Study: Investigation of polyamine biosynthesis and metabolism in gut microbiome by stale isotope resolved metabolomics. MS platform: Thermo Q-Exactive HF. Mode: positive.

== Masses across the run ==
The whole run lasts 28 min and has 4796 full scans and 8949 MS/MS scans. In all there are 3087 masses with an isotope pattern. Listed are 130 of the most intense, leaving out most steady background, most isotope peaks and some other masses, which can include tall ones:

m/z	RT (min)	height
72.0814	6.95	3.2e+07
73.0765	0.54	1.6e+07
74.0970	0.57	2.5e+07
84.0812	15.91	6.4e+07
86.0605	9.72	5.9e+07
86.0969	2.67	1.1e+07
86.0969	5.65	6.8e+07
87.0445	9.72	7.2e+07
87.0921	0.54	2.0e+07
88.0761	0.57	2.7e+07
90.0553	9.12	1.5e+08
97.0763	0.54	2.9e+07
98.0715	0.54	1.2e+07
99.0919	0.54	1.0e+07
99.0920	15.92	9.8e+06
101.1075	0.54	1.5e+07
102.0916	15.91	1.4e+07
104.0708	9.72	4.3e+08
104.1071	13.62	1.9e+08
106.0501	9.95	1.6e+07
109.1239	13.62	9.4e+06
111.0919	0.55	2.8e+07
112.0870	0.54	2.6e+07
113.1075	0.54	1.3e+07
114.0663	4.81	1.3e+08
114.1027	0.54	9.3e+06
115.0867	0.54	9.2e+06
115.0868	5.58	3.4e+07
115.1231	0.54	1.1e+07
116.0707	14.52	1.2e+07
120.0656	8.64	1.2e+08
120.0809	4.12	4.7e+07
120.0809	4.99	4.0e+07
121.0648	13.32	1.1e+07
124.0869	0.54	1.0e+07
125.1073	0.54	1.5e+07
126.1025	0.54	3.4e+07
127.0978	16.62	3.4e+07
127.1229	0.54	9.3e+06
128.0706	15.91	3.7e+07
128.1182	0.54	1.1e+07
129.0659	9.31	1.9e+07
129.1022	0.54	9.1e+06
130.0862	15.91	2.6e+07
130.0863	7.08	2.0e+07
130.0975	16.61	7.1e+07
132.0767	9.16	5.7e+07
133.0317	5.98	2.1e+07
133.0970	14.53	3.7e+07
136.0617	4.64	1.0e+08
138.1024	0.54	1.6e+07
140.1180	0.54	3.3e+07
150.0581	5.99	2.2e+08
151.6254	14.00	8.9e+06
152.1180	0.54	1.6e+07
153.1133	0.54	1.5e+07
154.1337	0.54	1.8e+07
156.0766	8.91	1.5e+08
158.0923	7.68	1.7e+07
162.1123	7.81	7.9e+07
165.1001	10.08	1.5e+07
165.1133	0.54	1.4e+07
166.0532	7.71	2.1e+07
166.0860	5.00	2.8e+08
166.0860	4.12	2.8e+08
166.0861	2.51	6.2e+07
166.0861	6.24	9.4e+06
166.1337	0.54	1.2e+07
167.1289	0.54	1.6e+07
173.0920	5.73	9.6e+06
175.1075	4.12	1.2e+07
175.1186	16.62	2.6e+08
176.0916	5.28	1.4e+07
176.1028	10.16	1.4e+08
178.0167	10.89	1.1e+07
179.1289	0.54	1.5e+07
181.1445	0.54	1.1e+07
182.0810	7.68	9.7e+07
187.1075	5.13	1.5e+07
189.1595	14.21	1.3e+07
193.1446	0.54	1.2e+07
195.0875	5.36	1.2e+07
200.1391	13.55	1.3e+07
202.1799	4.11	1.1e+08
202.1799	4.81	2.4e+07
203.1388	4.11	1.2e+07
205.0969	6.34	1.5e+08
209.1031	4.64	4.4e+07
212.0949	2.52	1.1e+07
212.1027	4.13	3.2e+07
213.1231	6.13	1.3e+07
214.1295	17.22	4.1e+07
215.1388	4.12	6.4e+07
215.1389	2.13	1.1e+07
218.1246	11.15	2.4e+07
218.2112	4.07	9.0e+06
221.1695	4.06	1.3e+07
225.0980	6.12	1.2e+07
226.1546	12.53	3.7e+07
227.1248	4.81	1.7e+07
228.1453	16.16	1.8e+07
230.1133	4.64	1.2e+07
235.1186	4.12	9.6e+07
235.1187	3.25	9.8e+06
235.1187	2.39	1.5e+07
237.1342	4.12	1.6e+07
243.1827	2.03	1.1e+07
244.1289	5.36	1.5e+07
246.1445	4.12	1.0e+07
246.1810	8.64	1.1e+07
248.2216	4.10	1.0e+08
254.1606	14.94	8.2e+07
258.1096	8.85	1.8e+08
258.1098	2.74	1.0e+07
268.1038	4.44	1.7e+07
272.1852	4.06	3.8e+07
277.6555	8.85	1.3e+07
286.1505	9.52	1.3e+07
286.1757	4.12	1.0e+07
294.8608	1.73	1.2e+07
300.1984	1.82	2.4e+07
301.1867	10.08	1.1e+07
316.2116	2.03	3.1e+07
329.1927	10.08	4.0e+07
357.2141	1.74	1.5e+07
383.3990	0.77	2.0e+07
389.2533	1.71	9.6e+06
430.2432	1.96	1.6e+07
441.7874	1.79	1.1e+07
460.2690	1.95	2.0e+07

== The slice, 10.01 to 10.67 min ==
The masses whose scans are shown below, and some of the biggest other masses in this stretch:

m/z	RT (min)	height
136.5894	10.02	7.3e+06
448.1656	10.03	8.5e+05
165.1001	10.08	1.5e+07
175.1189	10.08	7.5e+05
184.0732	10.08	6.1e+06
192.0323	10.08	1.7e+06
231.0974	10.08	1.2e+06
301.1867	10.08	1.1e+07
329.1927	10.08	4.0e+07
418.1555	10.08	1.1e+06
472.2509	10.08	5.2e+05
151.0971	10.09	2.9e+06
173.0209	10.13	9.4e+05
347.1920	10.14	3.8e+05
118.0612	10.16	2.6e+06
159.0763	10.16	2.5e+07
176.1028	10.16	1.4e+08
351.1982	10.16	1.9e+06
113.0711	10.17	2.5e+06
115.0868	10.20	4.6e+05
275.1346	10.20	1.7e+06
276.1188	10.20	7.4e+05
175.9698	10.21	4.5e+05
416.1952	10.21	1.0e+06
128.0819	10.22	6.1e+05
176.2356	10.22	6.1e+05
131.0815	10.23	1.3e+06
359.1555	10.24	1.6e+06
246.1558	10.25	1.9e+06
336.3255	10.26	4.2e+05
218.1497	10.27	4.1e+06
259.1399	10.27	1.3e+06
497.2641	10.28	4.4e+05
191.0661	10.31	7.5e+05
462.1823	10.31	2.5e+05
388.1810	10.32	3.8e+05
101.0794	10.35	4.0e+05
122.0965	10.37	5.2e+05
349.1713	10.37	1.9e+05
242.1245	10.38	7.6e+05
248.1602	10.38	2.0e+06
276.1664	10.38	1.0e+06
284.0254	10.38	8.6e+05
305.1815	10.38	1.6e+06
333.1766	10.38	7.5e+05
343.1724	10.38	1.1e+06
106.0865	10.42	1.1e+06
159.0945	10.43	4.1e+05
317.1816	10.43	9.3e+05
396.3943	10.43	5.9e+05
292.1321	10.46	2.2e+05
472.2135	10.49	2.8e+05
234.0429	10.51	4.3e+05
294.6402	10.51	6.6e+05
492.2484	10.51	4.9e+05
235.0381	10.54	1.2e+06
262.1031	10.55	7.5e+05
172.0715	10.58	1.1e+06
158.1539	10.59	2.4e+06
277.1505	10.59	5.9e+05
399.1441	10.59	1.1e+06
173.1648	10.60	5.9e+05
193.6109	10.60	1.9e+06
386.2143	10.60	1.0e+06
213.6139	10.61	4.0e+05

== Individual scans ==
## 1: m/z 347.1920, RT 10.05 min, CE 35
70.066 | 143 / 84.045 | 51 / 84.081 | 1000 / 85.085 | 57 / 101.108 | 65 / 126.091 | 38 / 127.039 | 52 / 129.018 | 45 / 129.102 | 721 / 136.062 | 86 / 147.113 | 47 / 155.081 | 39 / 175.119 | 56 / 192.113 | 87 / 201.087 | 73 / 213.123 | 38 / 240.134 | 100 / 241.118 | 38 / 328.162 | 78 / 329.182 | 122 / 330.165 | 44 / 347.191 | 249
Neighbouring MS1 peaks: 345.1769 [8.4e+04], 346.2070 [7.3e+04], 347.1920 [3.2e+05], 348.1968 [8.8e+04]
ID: Likely formula C14H26N4O6 ([M+H]+, ion C14H27N4O6+). Estimated probability 0.92.
Annotated peaks: 347.191: precursor; 329.182: C14H25N4O5+ loss of H2O; 240.134: C11H18N3O3+; 201.087: C8H13N2O4+; 175.119: C6H15N4O2+; 147.113: C6H15N2O2+; 136.062: C4H10NO4+; 129.102: C6H13N2O+; 129.018: C5H5O4+; 127.039: C6H7O3+; 101.108: C5H13N2+; 84.081: C5H10N+; 84.045: C4H6NO+; 70.066: C4H8N+
Structure candidates for C14H26N4O6 [M+H]+, most likely first: 0.27 Lys-Glu-Ala, CC(NC(=O)C(CCC(=O)O)NC(=O)C(N)CCCCN)C(=O)O; 0.06 Glu-Lys-Ala, CC(NC(=O)C(CCCCN)NC(=O)C(N)CCC(=O)O)C(=O)O; 0.67 none of these

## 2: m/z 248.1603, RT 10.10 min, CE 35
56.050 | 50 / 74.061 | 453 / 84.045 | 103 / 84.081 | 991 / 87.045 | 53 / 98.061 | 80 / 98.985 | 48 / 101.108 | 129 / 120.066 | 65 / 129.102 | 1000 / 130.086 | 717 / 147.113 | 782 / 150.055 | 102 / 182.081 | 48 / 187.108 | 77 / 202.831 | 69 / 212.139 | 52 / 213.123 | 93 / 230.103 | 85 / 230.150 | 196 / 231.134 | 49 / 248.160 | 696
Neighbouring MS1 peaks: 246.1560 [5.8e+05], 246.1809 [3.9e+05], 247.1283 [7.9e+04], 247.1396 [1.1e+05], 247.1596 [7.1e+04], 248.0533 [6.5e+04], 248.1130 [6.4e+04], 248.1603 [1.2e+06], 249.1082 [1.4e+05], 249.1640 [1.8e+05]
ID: Likely formula C10H21N3O4 ([M+H]+, ion C10H22N3O4+). Estimated probability 0.99. Likely class: Carboxylic acids and derivatives.
Annotated peaks: 248.160: precursor; 231.134: C10H19N2O4+ loss of NH3; 230.150: C10H20N3O3+ loss of H2O; 213.123: C10H17N2O3+ loss of H2O + NH3; 212.139: C10H18N3O2+ loss of 2 H2O; 187.108: C8H15N2O3+ loss of C2H7NO; 147.113: C6H15N2O2+; 130.086: C6H12NO2+; 129.102: C6H13N2O+; 120.066: C4H10NO3+; 101.108: C5H13N2+; 98.061: C5H8NO+; 87.045: C4H7O2+; 84.081: C5H10N+; 84.045: C4H6NO+; 74.061: C3H8NO+; 56.050: C3H6N+
Structure candidates for C10H21N3O4 [M+H]+, most likely first: 0.11 Thr-Lys, CC(O)C(N)C(=O)NC(CCCCN)C(=O)O; 0.04 Lysyl threonine, CC(O)C(NC(=O)C(N)CCCCN)C(=O)O; 0.85 none of these

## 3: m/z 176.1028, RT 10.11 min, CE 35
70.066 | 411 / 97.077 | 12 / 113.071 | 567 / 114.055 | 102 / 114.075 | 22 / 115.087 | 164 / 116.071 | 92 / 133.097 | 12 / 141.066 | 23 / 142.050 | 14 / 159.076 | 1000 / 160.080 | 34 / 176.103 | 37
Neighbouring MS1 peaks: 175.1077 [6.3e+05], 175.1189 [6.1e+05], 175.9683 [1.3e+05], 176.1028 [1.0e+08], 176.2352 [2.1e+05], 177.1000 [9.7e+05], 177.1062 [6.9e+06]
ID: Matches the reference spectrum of Citrulline. Formula C6H13N3O3, ion [M+H]+, structure NC(=O)NCCCC(N)C(=O)O. Compound class: Carboxylic acids and derivatives.
Annotated peaks: 176.103: precursor; 159.076: C6H11N2O3+ loss of NH3; 141.066: C6H9N2O2+ loss of H2O + NH3; 133.097: C5H13N2O2+ loss of HNCO; 116.071: C5H10NO2+ (*CCCC(N)C(=O)O); 115.087: C5H11N2O+ loss of CH3NO2; 114.055: C5H8NO2+ loss of CH6N2O; 113.071: C5H9N2O+ loss of CH5NO2; 97.077: C5H9N2+ loss of CH5NO3; 70.066: C4H8N+

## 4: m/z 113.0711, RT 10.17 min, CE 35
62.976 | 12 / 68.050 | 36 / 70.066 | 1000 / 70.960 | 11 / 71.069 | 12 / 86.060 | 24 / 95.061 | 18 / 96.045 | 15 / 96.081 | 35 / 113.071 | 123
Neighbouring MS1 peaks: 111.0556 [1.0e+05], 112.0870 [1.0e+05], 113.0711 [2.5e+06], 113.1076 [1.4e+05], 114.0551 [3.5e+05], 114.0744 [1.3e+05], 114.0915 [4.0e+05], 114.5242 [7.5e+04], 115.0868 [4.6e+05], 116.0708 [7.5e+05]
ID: Comes out with scan 3, which has this ion among its fragments, so it may be a piece broken off in the ion source. Going by this scan only: Ion formula C5H9N2O+; adduct and structure open. May be an in-source fragment. Estimated probability 1.00.
Annotated peaks: 113.071: precursor; 70.066: C4H8N+ loss of HNCO

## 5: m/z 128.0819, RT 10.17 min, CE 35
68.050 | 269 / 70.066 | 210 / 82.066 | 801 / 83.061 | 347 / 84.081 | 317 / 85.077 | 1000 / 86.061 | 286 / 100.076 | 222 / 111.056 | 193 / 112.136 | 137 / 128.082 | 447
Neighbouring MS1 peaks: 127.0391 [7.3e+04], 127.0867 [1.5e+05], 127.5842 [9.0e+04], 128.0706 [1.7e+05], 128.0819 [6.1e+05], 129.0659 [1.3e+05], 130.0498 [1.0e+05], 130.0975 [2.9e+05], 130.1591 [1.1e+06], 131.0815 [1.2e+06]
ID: Ion formula C5H10N3O+; adduct and structure open. Estimated probability 0.99.
Annotated peaks: 128.082: precursor; 111.056: C5H7N2O+ loss of NH3; 86.061: C4H8NO+ loss of CH2N2; 85.077: C4H9N2+ loss of HNCO; 83.061: C4H7N2+ loss of CH3NO; 70.066: C4H8N+ loss of CH2N2O; 68.050: C4H6N+ loss of CH4N2O

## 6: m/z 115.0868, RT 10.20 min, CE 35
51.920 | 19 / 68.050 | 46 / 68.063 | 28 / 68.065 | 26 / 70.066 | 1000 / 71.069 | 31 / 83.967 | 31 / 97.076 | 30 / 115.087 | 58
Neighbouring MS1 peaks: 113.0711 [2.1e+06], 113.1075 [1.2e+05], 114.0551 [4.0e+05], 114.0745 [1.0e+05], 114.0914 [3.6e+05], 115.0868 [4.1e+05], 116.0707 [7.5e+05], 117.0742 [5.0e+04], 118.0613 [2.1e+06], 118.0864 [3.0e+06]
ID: Ion formula C5H11N2O+; adduct and structure open. May be an in-source fragment. Estimated probability 1.00.
Annotated peaks: 115.087: precursor; 70.066: C4H8N+ loss of CH3NO; 68.050: C4H6N+ loss of CH5NO

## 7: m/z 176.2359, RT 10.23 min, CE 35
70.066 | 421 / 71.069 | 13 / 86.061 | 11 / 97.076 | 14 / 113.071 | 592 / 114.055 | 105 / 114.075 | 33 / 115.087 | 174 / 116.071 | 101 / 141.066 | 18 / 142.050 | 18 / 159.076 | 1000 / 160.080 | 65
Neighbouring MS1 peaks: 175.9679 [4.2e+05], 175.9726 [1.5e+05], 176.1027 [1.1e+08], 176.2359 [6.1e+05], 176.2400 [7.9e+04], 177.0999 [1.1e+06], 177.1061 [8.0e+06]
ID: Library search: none. Formula: undetermined. The spectrum may be mixed.

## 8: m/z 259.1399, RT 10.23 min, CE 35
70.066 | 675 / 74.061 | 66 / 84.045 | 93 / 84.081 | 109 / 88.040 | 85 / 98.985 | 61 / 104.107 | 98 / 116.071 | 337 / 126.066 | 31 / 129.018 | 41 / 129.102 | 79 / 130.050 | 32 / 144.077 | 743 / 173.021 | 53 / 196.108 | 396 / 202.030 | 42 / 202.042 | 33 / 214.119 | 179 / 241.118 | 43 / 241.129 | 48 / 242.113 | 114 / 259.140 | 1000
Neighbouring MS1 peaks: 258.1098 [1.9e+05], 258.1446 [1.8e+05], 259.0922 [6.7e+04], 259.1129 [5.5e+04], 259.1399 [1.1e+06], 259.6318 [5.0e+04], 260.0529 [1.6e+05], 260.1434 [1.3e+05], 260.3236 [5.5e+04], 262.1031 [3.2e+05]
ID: Likely formula C10H18N4O4 ([M+H]+, ion C10H19N4O4+). Estimated probability 0.98. Likely class: Carboxylic acids and derivatives.
Annotated peaks: 259.140: precursor; 241.129: C10H17N4O3+ loss of H2O; 214.119: C9H16N3O3+ loss of CH3NO; 196.108: C9H14N3O2+ loss of CH5NO2; 144.077: C5H10N3O2+; 130.050: C5H8NO3+; 129.102: C6H13N2O+; 129.018: C5H5O4+; 126.066: C5H8N3O+; 116.071: C5H10NO2+; 104.107: C5H14NO+; 88.040: C3H6NO2+; 84.081: C5H10N+; 84.045: C4H6NO+; 74.061: C3H8NO+; 70.066: C4H8N+

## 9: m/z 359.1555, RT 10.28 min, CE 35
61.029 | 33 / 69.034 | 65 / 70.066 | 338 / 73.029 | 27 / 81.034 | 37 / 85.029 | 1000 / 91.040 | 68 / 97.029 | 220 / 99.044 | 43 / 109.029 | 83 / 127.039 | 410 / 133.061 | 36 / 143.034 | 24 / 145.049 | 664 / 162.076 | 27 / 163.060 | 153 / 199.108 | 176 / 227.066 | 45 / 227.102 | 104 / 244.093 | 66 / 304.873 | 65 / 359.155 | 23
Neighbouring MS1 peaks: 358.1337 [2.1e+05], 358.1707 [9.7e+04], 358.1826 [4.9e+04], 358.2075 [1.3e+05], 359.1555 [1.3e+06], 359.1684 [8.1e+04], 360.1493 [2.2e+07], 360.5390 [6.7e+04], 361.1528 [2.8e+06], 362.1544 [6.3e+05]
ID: Likely Pro-Glu-Asn, NC(=O)CC(NC(=O)C(CCC(=O)O)NC(=O)C1CCCN1)C(=O)O or a close isomer (C14H22N4O7, [M+H]+). Estimated probability 0.72. Likely class: Peptidomimetics.
Annotated peaks: 359.155: precursor; 244.093: C9H14N3O5+; 227.102: C10H15N2O4+; 199.108: C9H15N2O3+; 163.060: C6H11O5+; 145.049: C6H9O4+; 127.039: C6H7O3+; 109.029: C6H5O2+; 99.044: C5H7O2+; 97.029: C5H5O2+; 91.040: C3H7O3+; 85.029: C4H5O2+; 70.066: C4H8N+; 69.034: C4H5O+

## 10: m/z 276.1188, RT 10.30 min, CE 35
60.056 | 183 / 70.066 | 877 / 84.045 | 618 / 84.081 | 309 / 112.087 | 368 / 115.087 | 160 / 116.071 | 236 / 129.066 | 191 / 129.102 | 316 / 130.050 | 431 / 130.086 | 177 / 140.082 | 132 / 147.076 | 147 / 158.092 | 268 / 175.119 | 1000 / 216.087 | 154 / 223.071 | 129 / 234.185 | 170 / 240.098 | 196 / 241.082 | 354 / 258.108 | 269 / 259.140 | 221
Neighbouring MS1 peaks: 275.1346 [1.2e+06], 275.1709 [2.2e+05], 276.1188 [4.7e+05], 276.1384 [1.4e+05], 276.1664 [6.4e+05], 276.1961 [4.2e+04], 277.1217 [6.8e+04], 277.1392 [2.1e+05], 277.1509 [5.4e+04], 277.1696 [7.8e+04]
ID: Likely formula C10H17N3O6 ([M+H]+, ion C10H18N3O6+). Estimated probability 0.97. Likely class: Carboxylic acids and derivatives. The spectrum may be mixed.
Annotated peaks: 258.108: C10H16N3O5+ loss of H2O; 241.082: C10H13N2O5+ loss of H2O + NH3; 240.098: C10H14N3O4+ loss of 2 H2O; 223.071: C10H11N2O4+ loss of 2 H2O + NH3; 216.087: C9H14NO5+ loss of CH4N2O; 158.092: C6H12N3O2+; 147.076: C5H11N2O3+; 140.082: C6H10N3O+; 130.086: C6H12NO2+; 130.050: C5H8NO3+; 129.102: C6H13N2O+; 129.066: C5H9N2O2+; 116.071: C5H10NO2+; 115.087: C5H11N2O+; 112.087: C5H10N3+; 84.081: C5H10N+; 84.045: C4H6NO+; 70.066: C4H8N+

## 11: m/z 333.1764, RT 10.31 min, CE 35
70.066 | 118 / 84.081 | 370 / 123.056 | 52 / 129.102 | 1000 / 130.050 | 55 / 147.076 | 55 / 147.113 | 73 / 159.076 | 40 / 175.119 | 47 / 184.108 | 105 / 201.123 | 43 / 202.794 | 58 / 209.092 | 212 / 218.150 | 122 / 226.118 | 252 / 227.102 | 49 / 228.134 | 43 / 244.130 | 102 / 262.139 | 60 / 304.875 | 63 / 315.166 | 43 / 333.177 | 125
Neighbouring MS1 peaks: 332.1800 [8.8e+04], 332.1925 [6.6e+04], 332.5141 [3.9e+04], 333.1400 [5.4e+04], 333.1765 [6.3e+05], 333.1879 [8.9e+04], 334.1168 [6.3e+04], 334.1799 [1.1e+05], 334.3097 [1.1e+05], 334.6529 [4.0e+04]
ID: [M+H]+ of C13H24N4O6; a weak lead is Asp-Lys-Ala, CC(NC(=O)C(CCCCN)NC(=O)C(N)CC(=O)O)C(=O)O or something close to it. Estimated probability 0.51. Likely class: Polypeptides.
Annotated peaks: 333.177: precursor; 315.166: C13H23N4O5+ loss of H2O; 244.130: C10H18N3O4+ loss of C3H7NO2; 228.134: C10H18N3O3+; 227.102: C10H15N2O4+; 226.118: C10H16N3O3+; 218.150: C9H20N3O3+; 209.092: C10H13N2O3+; 201.123: C9H17N2O3+; 184.108: C8H14N3O2+; 175.119: C6H15N4O2+; 159.076: C6H11N2O3+; 147.113: C6H15N2O2+; 147.076: C5H11N2O3+; 130.050: C5H8NO3+; 129.102: C6H13N2O+; 123.056: C6H7N2O+; 84.081: C5H10N+; 70.066: C4H8N+
Structure candidates for C13H24N4O6 [M+H]+, most likely first: 0.14 Asp-Lys-Ala, CC(NC(=O)C(CCCCN)NC(=O)C(N)CC(=O)O)C(=O)O; 0.05 aspartylalanyllysine, CC(NC(=O)C(N)CC(=O)O)C(=O)NC(CCCCN)C(=O)O; 0.81 none of these

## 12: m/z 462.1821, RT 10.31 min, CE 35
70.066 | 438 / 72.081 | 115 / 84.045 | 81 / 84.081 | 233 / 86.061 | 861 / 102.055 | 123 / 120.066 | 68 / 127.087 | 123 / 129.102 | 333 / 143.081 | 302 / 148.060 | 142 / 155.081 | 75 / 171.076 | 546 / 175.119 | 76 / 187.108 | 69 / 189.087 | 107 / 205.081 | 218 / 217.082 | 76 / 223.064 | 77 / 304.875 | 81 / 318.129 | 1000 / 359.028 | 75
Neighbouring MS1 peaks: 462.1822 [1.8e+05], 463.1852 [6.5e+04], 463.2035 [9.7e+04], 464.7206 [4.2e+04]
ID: Ion formula probably C17H28N5O10+. Estimated probability 0.51.
Annotated peaks: 318.129: C12H20N3O7+; 217.082: C8H13N2O5+; 189.087: C7H13N2O4+; 187.108: C8H15N2O3+; 175.119: C6H15N4O2+; 171.076: C7H11N2O3+; 155.081: C7H11N2O2+; 148.060: C5H10NO4+; 143.081: C6H11N2O2+; 129.102: C6H13N2O+; 127.087: C6H11N2O+; 120.066: C4H10NO3+; 102.055: C4H8NO2+; 86.061: C4H8NO+; 84.081: C5H10N+; 84.045: C4H6NO+; 72.081: C4H10N+; 70.066: C4H8N+

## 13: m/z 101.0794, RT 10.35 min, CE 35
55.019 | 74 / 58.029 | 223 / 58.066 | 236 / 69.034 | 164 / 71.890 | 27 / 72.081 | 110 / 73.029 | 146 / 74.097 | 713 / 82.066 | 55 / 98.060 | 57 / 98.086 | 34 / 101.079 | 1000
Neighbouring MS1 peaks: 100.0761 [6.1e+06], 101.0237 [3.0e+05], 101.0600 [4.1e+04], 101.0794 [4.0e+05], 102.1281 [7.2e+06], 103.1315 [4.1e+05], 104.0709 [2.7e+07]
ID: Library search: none. Formula: undetermined.

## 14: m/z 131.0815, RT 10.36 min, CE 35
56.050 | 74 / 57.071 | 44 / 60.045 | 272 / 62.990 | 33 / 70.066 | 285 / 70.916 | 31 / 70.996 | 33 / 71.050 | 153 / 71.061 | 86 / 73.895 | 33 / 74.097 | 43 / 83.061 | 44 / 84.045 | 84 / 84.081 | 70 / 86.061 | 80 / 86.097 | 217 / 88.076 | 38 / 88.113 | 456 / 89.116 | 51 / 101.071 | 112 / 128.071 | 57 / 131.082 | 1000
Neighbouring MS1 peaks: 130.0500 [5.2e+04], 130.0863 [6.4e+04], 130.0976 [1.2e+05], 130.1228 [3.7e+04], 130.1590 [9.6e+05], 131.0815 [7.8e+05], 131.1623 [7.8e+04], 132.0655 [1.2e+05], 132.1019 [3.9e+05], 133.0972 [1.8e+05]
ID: Likely formula C5H10N2O2 ([M+H]+, ion C5H11N2O2+). Estimated probability 0.74.
Annotated peaks: 131.082: precursor; 101.071: C4H9N2O+ loss of CH2O; 88.076: C4H10NO+ loss of HNCO; 86.061: C4H8NO+ loss of CH3NO; 84.045: C4H6NO+ loss of CH5NO; 83.061: C4H7N2+ loss of CH4O2; 71.061: C3H7N2+ loss of C2H4O2; 71.050: C4H7O+ loss of CH4N2O; 70.066: C4H8N+ loss of CH3NO2; 60.045: C2H6NO+ loss of C3H5NO; 57.071: C4H9+ loss of CH2N2O2; 56.050: C3H6N+ loss of C2H5NO2
Structure candidates for C5H10N2O2 [M+H]+, most likely first: 0.13 4-(hydroxymethyl)-5-methylimidazolidin-2-one, CC1NC(=O)NC1CO; 0.87 none of these

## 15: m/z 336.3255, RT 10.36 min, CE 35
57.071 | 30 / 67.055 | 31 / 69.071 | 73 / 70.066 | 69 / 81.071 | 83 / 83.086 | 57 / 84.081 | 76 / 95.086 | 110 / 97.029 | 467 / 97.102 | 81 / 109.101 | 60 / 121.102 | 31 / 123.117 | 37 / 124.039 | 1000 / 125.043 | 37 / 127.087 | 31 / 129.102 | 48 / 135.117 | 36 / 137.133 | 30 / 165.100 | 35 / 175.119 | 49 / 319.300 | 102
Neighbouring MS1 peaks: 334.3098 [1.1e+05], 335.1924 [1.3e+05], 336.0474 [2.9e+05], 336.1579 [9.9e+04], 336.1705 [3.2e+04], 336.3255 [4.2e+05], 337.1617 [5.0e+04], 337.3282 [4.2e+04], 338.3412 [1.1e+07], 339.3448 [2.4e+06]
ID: Ion formula probably C22H42NO+. Much of the strong signal is not assigned to this ion. The spectrum may be mixed.

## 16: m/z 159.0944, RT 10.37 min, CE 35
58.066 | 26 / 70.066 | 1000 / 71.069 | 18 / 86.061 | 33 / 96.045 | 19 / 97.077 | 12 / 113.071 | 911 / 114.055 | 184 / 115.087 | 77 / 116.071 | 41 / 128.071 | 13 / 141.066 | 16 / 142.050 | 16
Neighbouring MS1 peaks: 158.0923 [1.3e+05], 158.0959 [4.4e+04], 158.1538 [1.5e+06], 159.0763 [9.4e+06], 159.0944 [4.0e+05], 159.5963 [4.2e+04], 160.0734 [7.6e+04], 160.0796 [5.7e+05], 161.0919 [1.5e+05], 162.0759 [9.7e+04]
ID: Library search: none. Formula: undetermined. Fragments with one fitting formula: 70.066 C4H8N+. The spectrum may be mixed.

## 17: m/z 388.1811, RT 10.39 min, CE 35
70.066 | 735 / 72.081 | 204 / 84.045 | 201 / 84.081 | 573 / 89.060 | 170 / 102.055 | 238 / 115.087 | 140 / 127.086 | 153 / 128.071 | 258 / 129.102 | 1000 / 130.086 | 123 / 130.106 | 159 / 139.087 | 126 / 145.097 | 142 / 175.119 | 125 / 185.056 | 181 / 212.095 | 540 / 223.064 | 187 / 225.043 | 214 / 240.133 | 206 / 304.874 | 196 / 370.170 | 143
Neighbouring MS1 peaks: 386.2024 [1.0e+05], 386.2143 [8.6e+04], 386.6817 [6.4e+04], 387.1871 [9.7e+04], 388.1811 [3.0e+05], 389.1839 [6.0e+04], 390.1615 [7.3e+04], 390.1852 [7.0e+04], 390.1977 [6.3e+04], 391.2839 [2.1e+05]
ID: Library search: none. Formula: undetermined. Fragments with one fitting formula: 145.097 C6H13N2O2+, 139.087 C7H11N2O+, 129.102 C6H13N2O+, 128.071 C6H10NO2+, 115.087 C5H11N2O+, 102.055 C4H8NO2+, 89.060 C4H9O2+, 84.081 C5H10N+, 84.045 C4H6NO+, 72.081 C4H10N+, 70.066 C4H8N+.

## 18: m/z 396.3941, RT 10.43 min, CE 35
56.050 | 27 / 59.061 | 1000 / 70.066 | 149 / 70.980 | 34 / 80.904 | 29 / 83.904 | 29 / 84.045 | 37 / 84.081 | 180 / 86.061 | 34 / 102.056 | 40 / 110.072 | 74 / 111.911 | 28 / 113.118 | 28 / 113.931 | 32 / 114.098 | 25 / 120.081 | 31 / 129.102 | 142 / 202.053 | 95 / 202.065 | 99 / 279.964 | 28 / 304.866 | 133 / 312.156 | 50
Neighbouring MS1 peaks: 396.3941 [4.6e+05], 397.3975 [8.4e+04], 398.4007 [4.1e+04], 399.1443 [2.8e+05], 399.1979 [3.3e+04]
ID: Ion formula probably C24H50N3O+. Another ion of the same compound would help confirm this. Estimated probability 0.83.
Annotated peaks: 129.102: C6H13N2O+; 110.072: C5H8N3+; 84.081: C5H10N+; 70.066: C4H8N+; 59.061: C2H7N2+

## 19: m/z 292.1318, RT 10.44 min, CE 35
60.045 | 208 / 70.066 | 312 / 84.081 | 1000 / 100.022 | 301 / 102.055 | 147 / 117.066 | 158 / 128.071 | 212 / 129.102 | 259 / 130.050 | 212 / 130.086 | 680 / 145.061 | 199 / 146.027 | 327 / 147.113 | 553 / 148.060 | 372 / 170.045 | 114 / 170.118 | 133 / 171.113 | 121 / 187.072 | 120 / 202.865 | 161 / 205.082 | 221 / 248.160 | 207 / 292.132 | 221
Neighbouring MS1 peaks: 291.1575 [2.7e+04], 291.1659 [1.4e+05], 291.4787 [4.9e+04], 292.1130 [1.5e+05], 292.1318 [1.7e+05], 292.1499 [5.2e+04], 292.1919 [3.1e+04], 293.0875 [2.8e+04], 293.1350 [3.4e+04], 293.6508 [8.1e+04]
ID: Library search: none. Ranked ion formulas (unconfirmed): C11H22N3O4S+ 0.33. Fragments with one fitting formula: 171.113 C8H15N2O2+, 170.118 C9H16NO2+, 147.113 C6H15N2O2+, 145.061 C5H9N2O3+, 130.086 C6H12NO2+, 130.050 C5H8NO3+, 128.071 C6H10NO2+, 117.066 C4H9N2O2+, 102.055 C4H8NO2+, 84.081 C5H10N+, 70.066 C4H8N+. The spectrum may be mixed.

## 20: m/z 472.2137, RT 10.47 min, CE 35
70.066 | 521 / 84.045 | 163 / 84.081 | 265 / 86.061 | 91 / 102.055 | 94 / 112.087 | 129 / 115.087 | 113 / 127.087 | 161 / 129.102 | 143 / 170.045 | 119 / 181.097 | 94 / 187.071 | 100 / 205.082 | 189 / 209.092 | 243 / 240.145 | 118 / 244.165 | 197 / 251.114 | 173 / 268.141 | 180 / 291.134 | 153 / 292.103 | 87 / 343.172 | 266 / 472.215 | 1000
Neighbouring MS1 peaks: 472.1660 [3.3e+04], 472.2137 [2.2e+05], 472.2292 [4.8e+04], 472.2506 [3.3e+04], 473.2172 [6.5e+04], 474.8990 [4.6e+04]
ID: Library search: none. Ranked ion formulas (unconfirmed): C17H34N3O12+ 0.45. Precursor loses C5H7NO3 to 343.172. Fragments with one fitting formula: 129.102 C6H13N2O+, 127.087 C6H11N2O+, 115.087 C5H11N2O+, 112.087 C5H10N3+, 102.055 C4H8NO2+, 86.061 C4H8NO+, 84.081 C5H10N+, 84.045 C4H6NO+, 70.066 C4H8N+.

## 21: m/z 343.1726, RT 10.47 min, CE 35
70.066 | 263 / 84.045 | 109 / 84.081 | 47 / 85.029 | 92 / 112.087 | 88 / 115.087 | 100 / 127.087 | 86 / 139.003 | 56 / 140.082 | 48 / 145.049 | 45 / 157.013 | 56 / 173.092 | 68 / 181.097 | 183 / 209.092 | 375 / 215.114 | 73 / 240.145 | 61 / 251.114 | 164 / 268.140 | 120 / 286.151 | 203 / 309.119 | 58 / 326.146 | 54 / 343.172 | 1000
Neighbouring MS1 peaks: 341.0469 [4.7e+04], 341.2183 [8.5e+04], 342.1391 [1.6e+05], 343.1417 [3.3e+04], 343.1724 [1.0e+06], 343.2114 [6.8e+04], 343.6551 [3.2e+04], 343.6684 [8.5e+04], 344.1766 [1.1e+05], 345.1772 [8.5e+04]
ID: Likely formula C13H22N6O5 ([M+H]+, ion C13H23N6O5+). Estimated probability 0.81.
Annotated peaks: 343.172: precursor; 326.146: C13H20N5O5+ loss of NH3; 286.151: C11H20N5O4+ loss of C2H3NO; 268.140: C11H18N5O3+ loss of C2H5NO2; 251.114: C11H15N4O3+ loss of C2H8N2O2; 240.145: C10H18N5O2+; 215.114: C8H15N4O3+; 209.092: C10H13N2O3+; 181.097: C9H13N2O2+; 173.092: C7H13N2O3+; 157.013: C6H5O5+; 145.049: C6H9O4+; 140.082: C6H10N3O+; 127.087: C6H11N2O+; 115.087: C5H11N2O+; 112.087: C5H10N3+; 85.029: C4H5O2+; 84.081: C5H10N+; 84.045: C4H6NO+; 70.066: C4H8N+

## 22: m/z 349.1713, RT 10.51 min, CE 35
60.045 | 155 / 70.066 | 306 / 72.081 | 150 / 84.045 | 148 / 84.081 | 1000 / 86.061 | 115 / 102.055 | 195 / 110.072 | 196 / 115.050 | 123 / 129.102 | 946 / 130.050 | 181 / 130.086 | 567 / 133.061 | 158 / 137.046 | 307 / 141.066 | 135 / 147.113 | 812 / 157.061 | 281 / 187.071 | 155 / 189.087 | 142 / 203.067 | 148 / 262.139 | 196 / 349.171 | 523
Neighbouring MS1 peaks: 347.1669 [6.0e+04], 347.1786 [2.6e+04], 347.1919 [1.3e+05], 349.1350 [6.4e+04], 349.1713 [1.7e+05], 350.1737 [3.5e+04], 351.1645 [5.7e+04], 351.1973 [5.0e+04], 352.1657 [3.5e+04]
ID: [M+H]+ of C13H24N4O7; a weak lead is aspartylseryllysine, NCCCCC(NC(=O)C(CO)NC(=O)C(N)CC(=O)O)C(=O)O or something close to it. Estimated probability 0.51. Likely class: Polypeptides.
Annotated peaks: 349.171: precursor; 262.139: C10H20N3O5+ loss of C3H5NO2; 203.067: C7H11N2O5+; 189.087: C7H13N2O4+; 187.071: C7H11N2O4+; 157.061: C6H9N2O3+; 147.113: C6H15N2O2+; 141.066: C6H9N2O2+; 137.046: C5H5N4O+; 133.061: C4H9N2O3+; 130.086: C6H12NO2+; 130.050: C5H8NO3+; 129.102: C6H13N2O+; 115.050: C4H7N2O2+; 110.072: C5H8N3+; 102.055: C4H8NO2+; 86.061: C4H8NO+; 84.081: C5H10N+; 84.045: C4H6NO+; 72.081: C4H10N+; 70.066: C4H8N+; 60.045: C2H6NO+

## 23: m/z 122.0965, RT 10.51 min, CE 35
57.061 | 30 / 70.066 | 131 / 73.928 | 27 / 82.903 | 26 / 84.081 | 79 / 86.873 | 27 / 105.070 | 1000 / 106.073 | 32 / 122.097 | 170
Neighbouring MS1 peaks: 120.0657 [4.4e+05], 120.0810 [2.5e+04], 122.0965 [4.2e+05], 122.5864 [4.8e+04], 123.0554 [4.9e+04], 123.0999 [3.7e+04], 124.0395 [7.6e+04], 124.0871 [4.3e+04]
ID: [M+H]+ of C8H11N, probably Phenethylamine, NCCc1ccccc1. Estimated probability 0.75. Likely class: Benzene and substituted derivatives.
Annotated peaks: 122.097: precursor; 105.070: C8H9+ loss of NH3; 84.081: C5H10N+ loss of C3H2; 70.066: C4H8N+ loss of C4H4
Structure candidates for C8H11N [M+H]+, most likely first: 0.75 Phenethylamine, NCCc1ccccc1; 0.25 none of these

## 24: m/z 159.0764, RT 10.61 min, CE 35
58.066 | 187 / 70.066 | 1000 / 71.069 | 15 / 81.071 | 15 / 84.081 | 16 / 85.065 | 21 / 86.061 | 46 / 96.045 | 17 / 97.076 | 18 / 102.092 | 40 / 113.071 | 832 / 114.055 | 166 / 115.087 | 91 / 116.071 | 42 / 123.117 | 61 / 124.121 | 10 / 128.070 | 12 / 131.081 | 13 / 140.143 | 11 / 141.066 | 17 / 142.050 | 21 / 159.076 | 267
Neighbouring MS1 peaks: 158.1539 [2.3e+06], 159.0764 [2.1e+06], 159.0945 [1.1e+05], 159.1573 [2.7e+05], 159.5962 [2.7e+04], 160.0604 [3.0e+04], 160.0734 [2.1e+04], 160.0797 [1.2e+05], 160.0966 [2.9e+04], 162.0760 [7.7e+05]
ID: This mass peaks at the same time as that of scan 3, and together they fit one molecule, C6H13N3O3, as [M+H]+ there and [M+H-NH3]+ here. The ion is then C6H11N2O3+.
Annotated peaks: 159.076: precursor; 141.066: C6H9N2O2+ loss of H2O; 116.071: C5H10NO2+ loss of HNCO; 113.071: C5H9N2O+ loss of CH2O2; 96.045: C5H6NO+ loss of CH5NO2; 86.061: C4H8NO+ loss of C2H3NO2; 85.065: C5H9O+ loss of CH2N2O2; 70.066: C4H8N+ loss of C2H3NO3; 58.066: C3H8N+

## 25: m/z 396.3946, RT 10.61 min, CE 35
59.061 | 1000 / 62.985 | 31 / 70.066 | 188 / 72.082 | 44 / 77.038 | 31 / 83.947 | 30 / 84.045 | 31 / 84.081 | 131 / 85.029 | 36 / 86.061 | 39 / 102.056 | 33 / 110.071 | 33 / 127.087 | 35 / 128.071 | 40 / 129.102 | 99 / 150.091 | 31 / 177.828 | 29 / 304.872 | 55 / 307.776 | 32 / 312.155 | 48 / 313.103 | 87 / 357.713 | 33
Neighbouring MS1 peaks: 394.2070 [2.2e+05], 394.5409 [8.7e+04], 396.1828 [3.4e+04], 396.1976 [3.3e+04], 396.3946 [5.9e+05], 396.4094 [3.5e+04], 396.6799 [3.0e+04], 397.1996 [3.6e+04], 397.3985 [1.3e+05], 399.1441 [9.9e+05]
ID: Ion formula C24H50N3O+; adduct and structure open. Another ion of the same compound would help confirm this. Estimated probability 0.90.
Annotated peaks: 129.102: C6H13N2O+; 84.081: C5H10N+; 72.082: C4H10N+; 70.066: C4H8N+; 59.061: C2H7N2+

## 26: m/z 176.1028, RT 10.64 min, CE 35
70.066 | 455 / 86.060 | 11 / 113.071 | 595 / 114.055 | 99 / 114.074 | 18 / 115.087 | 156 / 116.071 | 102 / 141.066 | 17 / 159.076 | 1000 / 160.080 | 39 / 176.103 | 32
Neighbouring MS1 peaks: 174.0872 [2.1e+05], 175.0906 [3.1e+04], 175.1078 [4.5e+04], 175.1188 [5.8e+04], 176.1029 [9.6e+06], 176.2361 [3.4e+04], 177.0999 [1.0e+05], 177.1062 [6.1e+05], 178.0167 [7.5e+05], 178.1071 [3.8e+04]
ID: Putatively Citrulline (C6H13N3O3, [M+H]+): NC(=O)NCCCC(N)C(=O)O. Compound class: Carboxylic acids and derivatives.
Annotated peaks: 176.103: precursor; 159.076: C6H11N2O3+ loss of NH3; 141.066: C6H9N2O2+ loss of H2O + NH3; 116.071: C5H10NO2+ (*CCCC(N)C(=O)O); 115.087: C5H11N2O+ loss of CH3NO2; 114.055: C5H8NO2+ loss of CH6N2O; 113.071: C5H9N2O+ loss of CH5NO2; 70.066: C4H8N+

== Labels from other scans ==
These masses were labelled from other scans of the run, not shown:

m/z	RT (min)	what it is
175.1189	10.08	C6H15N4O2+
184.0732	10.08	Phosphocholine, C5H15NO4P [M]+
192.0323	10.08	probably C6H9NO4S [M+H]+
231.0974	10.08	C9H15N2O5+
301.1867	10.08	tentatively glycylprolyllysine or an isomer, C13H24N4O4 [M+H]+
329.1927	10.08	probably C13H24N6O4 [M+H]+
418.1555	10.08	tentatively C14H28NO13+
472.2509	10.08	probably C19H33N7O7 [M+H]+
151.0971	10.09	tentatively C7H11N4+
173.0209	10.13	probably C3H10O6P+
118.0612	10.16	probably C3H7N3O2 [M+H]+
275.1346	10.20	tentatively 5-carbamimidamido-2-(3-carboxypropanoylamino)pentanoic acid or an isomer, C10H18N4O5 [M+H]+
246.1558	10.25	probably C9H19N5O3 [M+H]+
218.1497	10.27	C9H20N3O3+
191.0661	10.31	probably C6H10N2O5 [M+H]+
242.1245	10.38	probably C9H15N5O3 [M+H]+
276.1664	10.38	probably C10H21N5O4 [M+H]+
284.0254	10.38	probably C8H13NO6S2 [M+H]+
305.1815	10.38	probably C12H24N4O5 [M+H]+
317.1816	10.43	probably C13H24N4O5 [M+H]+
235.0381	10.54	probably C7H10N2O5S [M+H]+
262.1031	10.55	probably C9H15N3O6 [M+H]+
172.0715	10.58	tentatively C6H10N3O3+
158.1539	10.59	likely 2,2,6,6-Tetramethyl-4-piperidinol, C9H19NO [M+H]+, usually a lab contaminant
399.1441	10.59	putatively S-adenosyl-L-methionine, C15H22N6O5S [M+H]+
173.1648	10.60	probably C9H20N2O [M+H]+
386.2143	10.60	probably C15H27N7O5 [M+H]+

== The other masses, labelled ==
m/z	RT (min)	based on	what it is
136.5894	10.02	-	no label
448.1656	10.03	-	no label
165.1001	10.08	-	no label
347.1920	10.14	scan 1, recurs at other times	probably C14H26N4O6 [M+H]+ (perhaps background, or a peak's tail)
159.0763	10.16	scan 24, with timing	probably [M+H-NH3]+ of the molecule that gives 176.1028 (putatively Citrulline)
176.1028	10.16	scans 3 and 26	putatively Citrulline, C6H13N3O3 [M+H]+
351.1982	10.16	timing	probably [2M+H]+ of the molecule that gives 176.1028 (putatively Citrulline)
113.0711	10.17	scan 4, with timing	C5H9N2O+, probably an in-source fragment of the molecule that gives 176.1028 (putatively Citrulline)
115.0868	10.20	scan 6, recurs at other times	C5H11N2O+ (perhaps background, or a peak's tail)
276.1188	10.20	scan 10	probably C10H17N3O6 [M+H]+ (the spectrum may be mixed)
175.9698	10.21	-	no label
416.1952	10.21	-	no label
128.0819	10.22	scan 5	C5H10N3O+
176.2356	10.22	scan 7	no label
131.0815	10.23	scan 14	probably C5H10N2O2 [M+H]+
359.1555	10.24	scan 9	likely Pro-Glu-Asn or an isomer, C14H22N4O7 [M+H]+
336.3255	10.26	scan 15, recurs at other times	tentatively C22H42NO+ (the spectrum may be mixed) (perhaps background, or a peak's tail)
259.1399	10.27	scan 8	probably C10H18N4O4 [M+H]+
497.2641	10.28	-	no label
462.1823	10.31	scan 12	tentatively C17H28N5O10+
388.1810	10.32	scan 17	no label
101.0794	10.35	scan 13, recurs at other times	no label (perhaps background, or a peak's tail)
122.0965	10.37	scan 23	likely Phenethylamine, C8H11N [M+H]+
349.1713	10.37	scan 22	tentatively aspartylseryllysine or an isomer, C13H24N4O7 [M+H]+
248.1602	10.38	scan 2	probably C10H21N3O4 [M+H]+
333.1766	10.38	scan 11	tentatively Asp-Lys-Ala or an isomer, C13H24N4O6 [M+H]+
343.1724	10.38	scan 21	probably C13H22N6O5 [M+H]+
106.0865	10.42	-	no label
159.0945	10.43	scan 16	no label
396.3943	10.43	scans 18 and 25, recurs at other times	tentatively C24H50N3O+ (perhaps background, or a peak's tail)
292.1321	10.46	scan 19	no label
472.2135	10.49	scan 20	no label
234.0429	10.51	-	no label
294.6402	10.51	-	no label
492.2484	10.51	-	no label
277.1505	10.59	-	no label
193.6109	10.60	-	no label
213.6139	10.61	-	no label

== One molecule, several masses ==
- At 10.16 min, 4 masses probably come from one molecule, putatively Citrulline (C6H13N3O3): 176.1028 [M+H]+, 351.1982 [2M+H]+, 159.0763 [M+H-NH3]+ and 113.0711 fragment.